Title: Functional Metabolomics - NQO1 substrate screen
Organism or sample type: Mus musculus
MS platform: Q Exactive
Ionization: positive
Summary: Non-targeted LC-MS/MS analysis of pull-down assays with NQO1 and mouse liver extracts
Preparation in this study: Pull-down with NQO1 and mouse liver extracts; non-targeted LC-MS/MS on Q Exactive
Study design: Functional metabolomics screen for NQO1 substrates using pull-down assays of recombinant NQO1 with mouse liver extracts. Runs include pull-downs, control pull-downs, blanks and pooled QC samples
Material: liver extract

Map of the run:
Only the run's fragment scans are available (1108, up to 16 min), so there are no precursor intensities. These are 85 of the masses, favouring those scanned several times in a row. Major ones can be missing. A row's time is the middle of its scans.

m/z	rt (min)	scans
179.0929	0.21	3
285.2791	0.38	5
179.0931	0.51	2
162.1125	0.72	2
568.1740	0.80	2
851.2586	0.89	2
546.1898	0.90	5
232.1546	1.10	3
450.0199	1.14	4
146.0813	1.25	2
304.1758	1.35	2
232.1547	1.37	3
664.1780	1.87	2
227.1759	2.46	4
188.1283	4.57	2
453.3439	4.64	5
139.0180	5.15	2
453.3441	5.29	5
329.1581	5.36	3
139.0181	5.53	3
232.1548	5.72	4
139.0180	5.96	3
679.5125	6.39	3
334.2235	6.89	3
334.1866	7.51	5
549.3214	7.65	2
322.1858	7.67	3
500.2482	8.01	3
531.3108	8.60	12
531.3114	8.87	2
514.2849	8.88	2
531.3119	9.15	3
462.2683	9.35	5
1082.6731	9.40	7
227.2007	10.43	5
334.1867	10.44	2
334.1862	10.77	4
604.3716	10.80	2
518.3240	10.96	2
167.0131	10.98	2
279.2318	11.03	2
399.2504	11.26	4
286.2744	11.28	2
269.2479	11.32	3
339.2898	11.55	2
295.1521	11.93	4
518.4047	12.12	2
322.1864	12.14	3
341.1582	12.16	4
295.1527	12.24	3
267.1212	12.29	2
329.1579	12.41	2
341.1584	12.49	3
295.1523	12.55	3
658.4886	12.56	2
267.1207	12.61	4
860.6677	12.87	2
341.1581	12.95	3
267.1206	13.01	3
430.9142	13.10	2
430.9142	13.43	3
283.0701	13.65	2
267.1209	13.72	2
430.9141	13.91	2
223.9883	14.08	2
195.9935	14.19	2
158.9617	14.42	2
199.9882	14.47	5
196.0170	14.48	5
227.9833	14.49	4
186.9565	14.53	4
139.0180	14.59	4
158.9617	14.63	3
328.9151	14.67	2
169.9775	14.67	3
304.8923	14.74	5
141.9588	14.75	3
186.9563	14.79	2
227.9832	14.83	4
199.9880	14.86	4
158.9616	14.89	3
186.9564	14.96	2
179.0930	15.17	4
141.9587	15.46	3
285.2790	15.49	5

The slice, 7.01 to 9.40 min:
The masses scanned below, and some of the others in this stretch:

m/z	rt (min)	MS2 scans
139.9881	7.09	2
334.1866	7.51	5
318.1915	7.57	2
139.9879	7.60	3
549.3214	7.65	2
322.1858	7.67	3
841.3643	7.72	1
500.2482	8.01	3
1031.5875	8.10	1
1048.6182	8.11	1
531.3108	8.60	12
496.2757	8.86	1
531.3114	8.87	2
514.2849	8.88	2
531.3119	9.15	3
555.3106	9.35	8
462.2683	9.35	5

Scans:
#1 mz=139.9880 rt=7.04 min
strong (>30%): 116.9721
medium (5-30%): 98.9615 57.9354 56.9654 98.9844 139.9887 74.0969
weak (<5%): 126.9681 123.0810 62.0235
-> Likely inorganic or metal-containing ion. This scan alone may not settle the call.

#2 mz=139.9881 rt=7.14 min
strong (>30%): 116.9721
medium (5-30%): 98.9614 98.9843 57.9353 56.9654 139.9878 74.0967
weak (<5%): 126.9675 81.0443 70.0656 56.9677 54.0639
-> Likely inorganic or metal-containing ion.

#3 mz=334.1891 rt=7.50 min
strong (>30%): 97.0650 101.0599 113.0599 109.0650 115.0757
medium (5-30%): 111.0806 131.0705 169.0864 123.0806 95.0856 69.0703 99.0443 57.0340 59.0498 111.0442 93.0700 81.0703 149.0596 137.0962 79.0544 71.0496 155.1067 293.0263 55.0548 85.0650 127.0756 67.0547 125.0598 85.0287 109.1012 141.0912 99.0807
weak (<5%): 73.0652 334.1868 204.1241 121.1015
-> Fragments with one fitting formula: 115.0757 C6H11O2+, 109.1012 C8H13+, 109.0650 C7H9O+, 99.0807 C6H11O+, 99.0443 C5H7O2+, 97.0650 C6H9O+, 95.0856 C7H11+, 93.0700 C7H9+, 85.0650 C5H9O+, 85.0287 C4H5O2+, 81.0703 C6H9+, 79.0544 C6H7+, 71.0496 C4H7O+, 69.0703 C5H9+, 67.0547 C5H7+, 59.0498 C3H7O+, 57.0340 C3H5O+, 55.0548 C4H7+.

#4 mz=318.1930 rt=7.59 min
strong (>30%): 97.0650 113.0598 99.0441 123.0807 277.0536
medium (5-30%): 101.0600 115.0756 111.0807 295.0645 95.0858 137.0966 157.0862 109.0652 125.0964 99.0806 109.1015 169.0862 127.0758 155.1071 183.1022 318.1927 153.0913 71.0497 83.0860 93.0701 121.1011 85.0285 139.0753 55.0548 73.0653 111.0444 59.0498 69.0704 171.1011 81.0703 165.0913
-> Ion C15H28NO6+, likely [M+NH4]+ of C15H24O6; structure open.
Peak assignments:
55.0548 C4H7+
59.0498 C3H7O+
69.0704 C5H9+
71.0497 C4H7O+
73.0653 C4H9O+
81.0703 C6H9+
83.0860 C6H11+
85.0285 C4H5O2+
93.0701 C7H9+
95.0858 C7H11+
97.0650 C6H9O+
99.0441 C5H7O2+
99.0806 C6H11O+
101.0600 C5H9O2+
109.0652 C7H9O+
109.1015 C8H13+
111.0444 C6H7O2+
111.0807 C7H11O+
113.0598 C6H9O2+
115.0756 C6H11O2+
121.1011 C9H13+ (loss of C6H15NO6)
123.0807 C8H11O+ (loss of C7H17NO5)
125.0964 C8H13O+ (loss of C7H15NO5)
127.0758 C7H11O2+ (loss of C8H17NO4)
137.0966 C9H13O+ (loss of C6H15NO5)
139.0753 C8H11O2+ (loss of C7H17NO4)
153.0913 C9H13O2+ (loss of C6H15NO4)
155.1071 C9H15O2+ (loss of C6H13NO4)
157.0862 C8H13O3+ (loss of C7H15NO3)
165.0913 C10H13O2+
169.0862 C9H13O3+ (loss of C6H15NO3)
171.1011 C9H15O3+ (loss of C6H13NO3)
183.1022 C10H15O3+ (loss of C5H13NO3)
318.1927 precursor

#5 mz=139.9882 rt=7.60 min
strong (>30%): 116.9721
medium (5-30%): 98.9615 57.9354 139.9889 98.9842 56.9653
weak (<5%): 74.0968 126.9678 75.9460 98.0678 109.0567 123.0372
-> Likely inorganic or metal-containing ion.

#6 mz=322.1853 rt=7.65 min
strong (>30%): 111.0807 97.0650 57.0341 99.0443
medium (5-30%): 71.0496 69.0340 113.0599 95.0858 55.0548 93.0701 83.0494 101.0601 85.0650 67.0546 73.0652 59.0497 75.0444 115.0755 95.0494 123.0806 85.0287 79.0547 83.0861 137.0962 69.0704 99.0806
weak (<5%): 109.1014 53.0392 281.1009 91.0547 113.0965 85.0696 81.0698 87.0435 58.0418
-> Ion C14H28NO7+, likely [M+NH4]+ of C14H24O7; structure open.
Peak assignments:
53.0392 C4H5+
55.0548 C4H7+
57.0341 C3H5O+
59.0497 C3H7O+
67.0546 C5H7+
69.0340 C4H5O+
69.0704 C5H9+
71.0496 C4H7O+
73.0652 C4H9O+
75.0444 C3H7O2+
79.0547 C6H7+
83.0494 C5H7O+
83.0861 C6H11+
85.0287 C4H5O2+
85.0650 C5H9O+
91.0547 C7H7+
93.0701 C7H9+
95.0494 C6H7O+
95.0858 C7H11+
97.0650 C6H9O+
99.0443 C5H7O2+
99.0806 C6H11O+
101.0601 C5H9O2+
109.1014 C8H13+
111.0807 C7H11O+
113.0599 C6H9O2+
113.0965 C7H13O+
115.0755 C6H11O2+
123.0806 C8H11O+
137.0962 C9H13O+

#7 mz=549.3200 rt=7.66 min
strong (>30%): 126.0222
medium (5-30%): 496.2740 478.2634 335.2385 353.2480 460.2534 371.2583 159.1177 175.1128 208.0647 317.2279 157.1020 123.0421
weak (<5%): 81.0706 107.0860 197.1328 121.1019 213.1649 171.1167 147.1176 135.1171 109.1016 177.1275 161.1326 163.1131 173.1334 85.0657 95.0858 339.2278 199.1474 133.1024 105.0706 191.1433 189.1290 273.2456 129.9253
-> Best ion formula, uncertain: C26H49N2O8S+. This scan alone may not settle the call.
Peak assignments:
81.0706 C6H9+
107.0860 C8H11+
126.0222 C2H8NO3S+
157.1020 C12H13+
159.1177 C12H15+
175.1128 C12H15O+
208.0647 C7H14NO4S+
317.2279 C16H33N2O2S+
371.2583 C24H35O3+
460.2534 C26H38NO4S+
478.2634 C26H40NO5S+
496.2740 C26H42NO6S+ (loss of 2 H2O + NH3)

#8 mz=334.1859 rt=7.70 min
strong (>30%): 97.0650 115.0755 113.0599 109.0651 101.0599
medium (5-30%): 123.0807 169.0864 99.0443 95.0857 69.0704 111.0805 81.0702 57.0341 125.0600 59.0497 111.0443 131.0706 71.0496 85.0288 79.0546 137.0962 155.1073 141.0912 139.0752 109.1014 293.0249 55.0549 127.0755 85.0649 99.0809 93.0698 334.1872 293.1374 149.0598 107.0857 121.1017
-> Ion C15H28NO7+, likely [M+NH4]+ of C15H24O7; structure open.
Peak assignments:
55.0549 C4H7+
57.0341 C3H5O+
59.0497 C3H7O+
69.0704 C5H9+
71.0496 C4H7O+
79.0546 C6H7+
81.0702 C6H9+
85.0288 C4H5O2+
85.0649 C5H9O+
93.0698 C7H9+
95.0857 C7H11+
97.0650 C6H9O+
99.0443 C5H7O2+
99.0809 C6H11O+
101.0599 C5H9O2+
107.0857 C8H11+
109.0651 C7H9O+
109.1014 C8H13+
111.0443 C6H7O2+
111.0805 C7H11O+
113.0599 C6H9O2+
115.0755 C6H11O2+
121.1017 C9H13+
123.0807 C8H11O+
125.0600 C7H9O2+
127.0755 C7H11O2+
131.0706 C6H11O3+
137.0962 C9H13O+ (loss of C6H15NO6)
139.0752 C8H11O2+ (loss of C7H17NO5)
141.0912 C8H13O2+ (loss of C7H15NO5)
149.0598 C9H9O2+
155.1073 C9H15O2+ (loss of C6H13NO5)
169.0864 C9H13O3+ (loss of C6H15NO4)
334.1872 precursor

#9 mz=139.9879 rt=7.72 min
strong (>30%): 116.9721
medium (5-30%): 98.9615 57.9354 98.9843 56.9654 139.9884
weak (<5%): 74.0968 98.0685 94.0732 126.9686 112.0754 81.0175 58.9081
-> Likely inorganic or metal-containing ion.

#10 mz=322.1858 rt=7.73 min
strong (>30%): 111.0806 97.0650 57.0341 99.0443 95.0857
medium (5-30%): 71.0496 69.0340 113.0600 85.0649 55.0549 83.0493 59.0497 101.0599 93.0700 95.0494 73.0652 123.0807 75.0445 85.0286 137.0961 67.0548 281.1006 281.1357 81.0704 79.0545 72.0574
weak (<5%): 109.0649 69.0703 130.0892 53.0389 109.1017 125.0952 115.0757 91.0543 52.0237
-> Ion C14H28NO7+, likely [M+NH4]+ of C14H24O7; structure open.
Peak assignments:
53.0389 C4H5+
55.0549 C4H7+
57.0341 C3H5O+
59.0497 C3H7O+
67.0548 C5H7+
69.0340 C4H5O+
69.0703 C5H9+
71.0496 C4H7O+
73.0652 C4H9O+
75.0445 C3H7O2+
79.0545 C6H7+
81.0704 C6H9+
83.0493 C5H7O+
85.0286 C4H5O2+
85.0649 C5H9O+
93.0700 C7H9+
95.0494 C6H7O+
95.0857 C7H11+
97.0650 C6H9O+
99.0443 C5H7O2+
101.0599 C5H9O2+
109.0649 C7H9O+
111.0806 C7H11O+
113.0600 C6H9O2+
123.0807 C8H11O+
137.0961 C9H13O+

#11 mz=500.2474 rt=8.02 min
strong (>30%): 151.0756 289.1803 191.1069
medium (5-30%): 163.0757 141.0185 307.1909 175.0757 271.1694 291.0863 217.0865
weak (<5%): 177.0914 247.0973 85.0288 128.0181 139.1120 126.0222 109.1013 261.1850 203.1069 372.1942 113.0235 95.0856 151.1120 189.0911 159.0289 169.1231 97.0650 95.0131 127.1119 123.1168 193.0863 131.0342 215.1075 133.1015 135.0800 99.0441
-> Ion C24H38NO10+, likely [M+NH4]+ of C24H34O10; structure open.
Peak assignments:
141.0185 C6H5O4+
151.0756 C9H11O2+
163.0757 C10H11O2+
175.0757 C11H11O2+
177.0914 C11H13O2+
191.1069 C12H15O2+
217.0865 C13H13O3+
271.1694 C18H23O2+
289.1803 C18H25O3+
307.1909 C18H27O4+ (loss of C6H11NO6)

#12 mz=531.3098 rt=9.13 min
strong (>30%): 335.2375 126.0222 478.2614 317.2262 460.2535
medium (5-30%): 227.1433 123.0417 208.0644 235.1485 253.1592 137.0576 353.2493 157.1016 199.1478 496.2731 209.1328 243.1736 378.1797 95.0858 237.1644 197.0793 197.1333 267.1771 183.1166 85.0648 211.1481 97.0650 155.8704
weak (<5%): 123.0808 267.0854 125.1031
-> Ion C26H47N2O7S+, likely [M+NH4]+ of C26H43NO7S; structure open. Likely class: Steroids and steroid derivatives.
Possible structures for C26H43NO7S [M+NH4]+ (probability):
7-oxo-taurodeoxycholate, CC(CCC(=O)NCCS(=O)(=O)O)C1CCC2C3C(=O)CC4CC(O)CCC4(C)C3CC(O)C12C: 0.39
not listed: 0.61
Peak assignments:
85.0648 C5H9O+
95.0858 C7H11+
97.0650 C6H9O+
123.0808 C8H11O+
126.0222 C2H8NO3S+
157.1016 C12H13+
183.1166 C14H15+
197.1333 C15H17+
199.1478 C15H19+
208.0644 C7H14NO4S+
211.1481 C16H19+
227.1433 C16H19O+
243.1736 C17H23O+
267.1771 C16H27OS+
460.2535 C26H38NO4S+
478.2614 C26H40NO5S+ (loss of 2 H2O + NH3)
496.2731 C26H42NO6S+ (loss of H2O + NH3)

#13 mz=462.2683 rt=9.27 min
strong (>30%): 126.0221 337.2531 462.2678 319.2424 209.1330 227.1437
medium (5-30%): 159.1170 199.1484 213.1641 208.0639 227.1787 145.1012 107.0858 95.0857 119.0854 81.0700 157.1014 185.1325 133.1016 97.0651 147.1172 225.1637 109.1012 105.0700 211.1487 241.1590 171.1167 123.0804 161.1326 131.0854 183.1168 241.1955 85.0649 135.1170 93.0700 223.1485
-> Best ion formula, uncertain: C26H40NO4S+.
Peak assignments:
81.0700 C6H9+
85.0649 C5H9O+
93.0700 C7H9+
95.0857 C7H11+
97.0651 C6H9O+
105.0700 C8H9+
107.0858 C8H11+
109.1012 C8H13+
119.0854 C9H11+
123.0804 C8H11O+
126.0221 C2H8NO3S+
131.0854 C10H11+
133.1016 C10H13+
135.1170 C10H15+
145.1012 C11H13+
147.1172 C11H15+
157.1014 C12H13+
159.1170 C12H15+
161.1326 C12H17+
171.1167 C13H15+
183.1168 C14H15+
185.1325 C14H17+
199.1484 C15H19+
208.0639 C7H14NO4S+
209.1330 C16H17+
211.1487 C16H19+
213.1641 C16H21+
223.1485 C17H19+
225.1637 C17H21+
227.1437 C16H19O+
227.1787 C17H23+
241.1590 C17H21O+
241.1955 C18H25+
319.2424 C24H31+
337.2531 C24H33O+ (loss of C2H7NO3S)
462.2678 precursor

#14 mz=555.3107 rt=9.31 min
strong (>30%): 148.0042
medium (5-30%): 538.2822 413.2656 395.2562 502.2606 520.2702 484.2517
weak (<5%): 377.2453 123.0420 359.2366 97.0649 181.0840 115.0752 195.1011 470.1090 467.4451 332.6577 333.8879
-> Mass differences fit NH3 to 538.2822. Tentative formulas, best first: C26H48N2NaO7S+ 0.12.

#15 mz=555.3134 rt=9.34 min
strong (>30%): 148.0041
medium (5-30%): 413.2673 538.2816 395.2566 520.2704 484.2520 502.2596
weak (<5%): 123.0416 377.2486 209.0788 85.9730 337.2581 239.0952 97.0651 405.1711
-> Tentative formulas, best first: C32H44KN4O2+ 0.45.

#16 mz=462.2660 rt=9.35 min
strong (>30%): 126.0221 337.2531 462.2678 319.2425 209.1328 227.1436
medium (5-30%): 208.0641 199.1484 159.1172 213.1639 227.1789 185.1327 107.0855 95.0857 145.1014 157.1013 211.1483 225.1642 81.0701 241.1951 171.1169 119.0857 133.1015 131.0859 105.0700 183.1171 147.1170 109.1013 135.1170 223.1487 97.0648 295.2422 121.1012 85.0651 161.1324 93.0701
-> Best ion formula, uncertain: C26H40NO4S+.
Peak assignments:
81.0701 C6H9+
85.0651 C5H9O+
93.0701 C7H9+
95.0857 C7H11+
97.0648 C6H9O+
105.0700 C8H9+
107.0855 C8H11+
109.1013 C8H13+
119.0857 C9H11+
121.1012 C9H13+
126.0221 C2H8NO3S+
131.0859 C10H11+
133.1015 C10H13+
135.1170 C10H15+
145.1014 C11H13+
147.1170 C11H15+
157.1013 C12H13+
159.1172 C12H15+
161.1324 C12H17+
171.1169 C13H15+
183.1171 C14H15+
185.1327 C14H17+
199.1484 C15H19+
208.0641 C7H14NO4S+
209.1328 C16H17+
211.1483 C16H19+
213.1639 C16H21+
223.1487 C17H19+
225.1642 C17H21+
227.1436 C16H19O+
227.1789 C17H23+
241.1951 C18H25+
295.2422 C22H31+ (loss of C4H9NO4S)
319.2425 C24H31+
337.2531 C24H33O+ (loss of C2H7NO3S)
462.2678 precursor

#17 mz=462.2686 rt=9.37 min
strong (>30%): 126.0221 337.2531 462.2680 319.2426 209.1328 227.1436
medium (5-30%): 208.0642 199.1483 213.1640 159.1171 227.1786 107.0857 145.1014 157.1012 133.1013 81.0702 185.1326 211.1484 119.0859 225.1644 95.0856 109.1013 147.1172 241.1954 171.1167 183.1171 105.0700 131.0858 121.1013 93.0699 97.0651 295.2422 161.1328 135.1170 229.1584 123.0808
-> Best ion formula, uncertain: C26H40NO4S+.
Peak assignments:
81.0702 C6H9+
93.0699 C7H9+
95.0856 C7H11+
97.0651 C6H9O+
105.0700 C8H9+
107.0857 C8H11+
109.1013 C8H13+
119.0859 C9H11+
121.1013 C9H13+
123.0808 C8H11O+
126.0221 C2H8NO3S+
131.0858 C10H11+
133.1013 C10H13+
135.1170 C10H15+
145.1014 C11H13+
147.1172 C11H15+
157.1012 C12H13+
159.1171 C12H15+
161.1328 C12H17+
171.1167 C13H15+
183.1171 C14H15+
185.1326 C14H17+
199.1483 C15H19+
208.0642 C7H14NO4S+
209.1328 C16H17+
211.1484 C16H19+
213.1640 C16H21+
225.1644 C17H21+
227.1436 C16H19O+
227.1786 C17H23+
229.1584 C16H21O+
241.1954 C18H25+
295.2422 C22H31+ (loss of C4H9NO4S)
319.2426 C24H31+
337.2531 C24H33O+ (loss of C2H7NO3S)
462.2680 precursor

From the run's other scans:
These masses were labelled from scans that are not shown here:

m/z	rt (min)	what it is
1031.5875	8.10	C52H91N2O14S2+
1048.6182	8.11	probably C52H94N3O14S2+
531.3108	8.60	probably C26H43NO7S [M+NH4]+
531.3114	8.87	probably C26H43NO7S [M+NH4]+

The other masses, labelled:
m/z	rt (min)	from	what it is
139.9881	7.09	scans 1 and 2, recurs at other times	probably an inorganic or metal-containing ion (perhaps background, or a peak's tail)
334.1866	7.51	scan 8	probably C15H24O7 [M+NH4]+
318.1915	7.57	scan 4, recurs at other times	probably C15H24O6 [M+NH4]+ (perhaps background, or a peak's tail)
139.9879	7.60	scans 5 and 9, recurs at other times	probably an inorganic or metal-containing ion (perhaps background, or a peak's tail)
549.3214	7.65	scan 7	tentatively C26H49N2O8S+
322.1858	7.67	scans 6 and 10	probably C14H24O7 [M+NH4]+
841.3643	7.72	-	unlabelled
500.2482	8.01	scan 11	probably C24H34O10 [M+NH4]+
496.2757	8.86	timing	probably [M+H-H2O]+ of the molecule that gives 531.3114 (C26H43NO7S)
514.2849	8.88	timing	probably [M+H]+ of the molecule that gives 531.3114 (C26H43NO7S)
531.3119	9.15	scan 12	probably C26H43NO7S [M+NH4]+
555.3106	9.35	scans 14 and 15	unlabelled
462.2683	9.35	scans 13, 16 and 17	tentatively C26H40NO4S+

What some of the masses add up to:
- At 8.87 min, 3 masses probably come from one molecule, C26H43NO7S: 531.3114 [M+NH4]+, 514.2849 [M+H]+ and 496.2757 [M+H-H2O]+.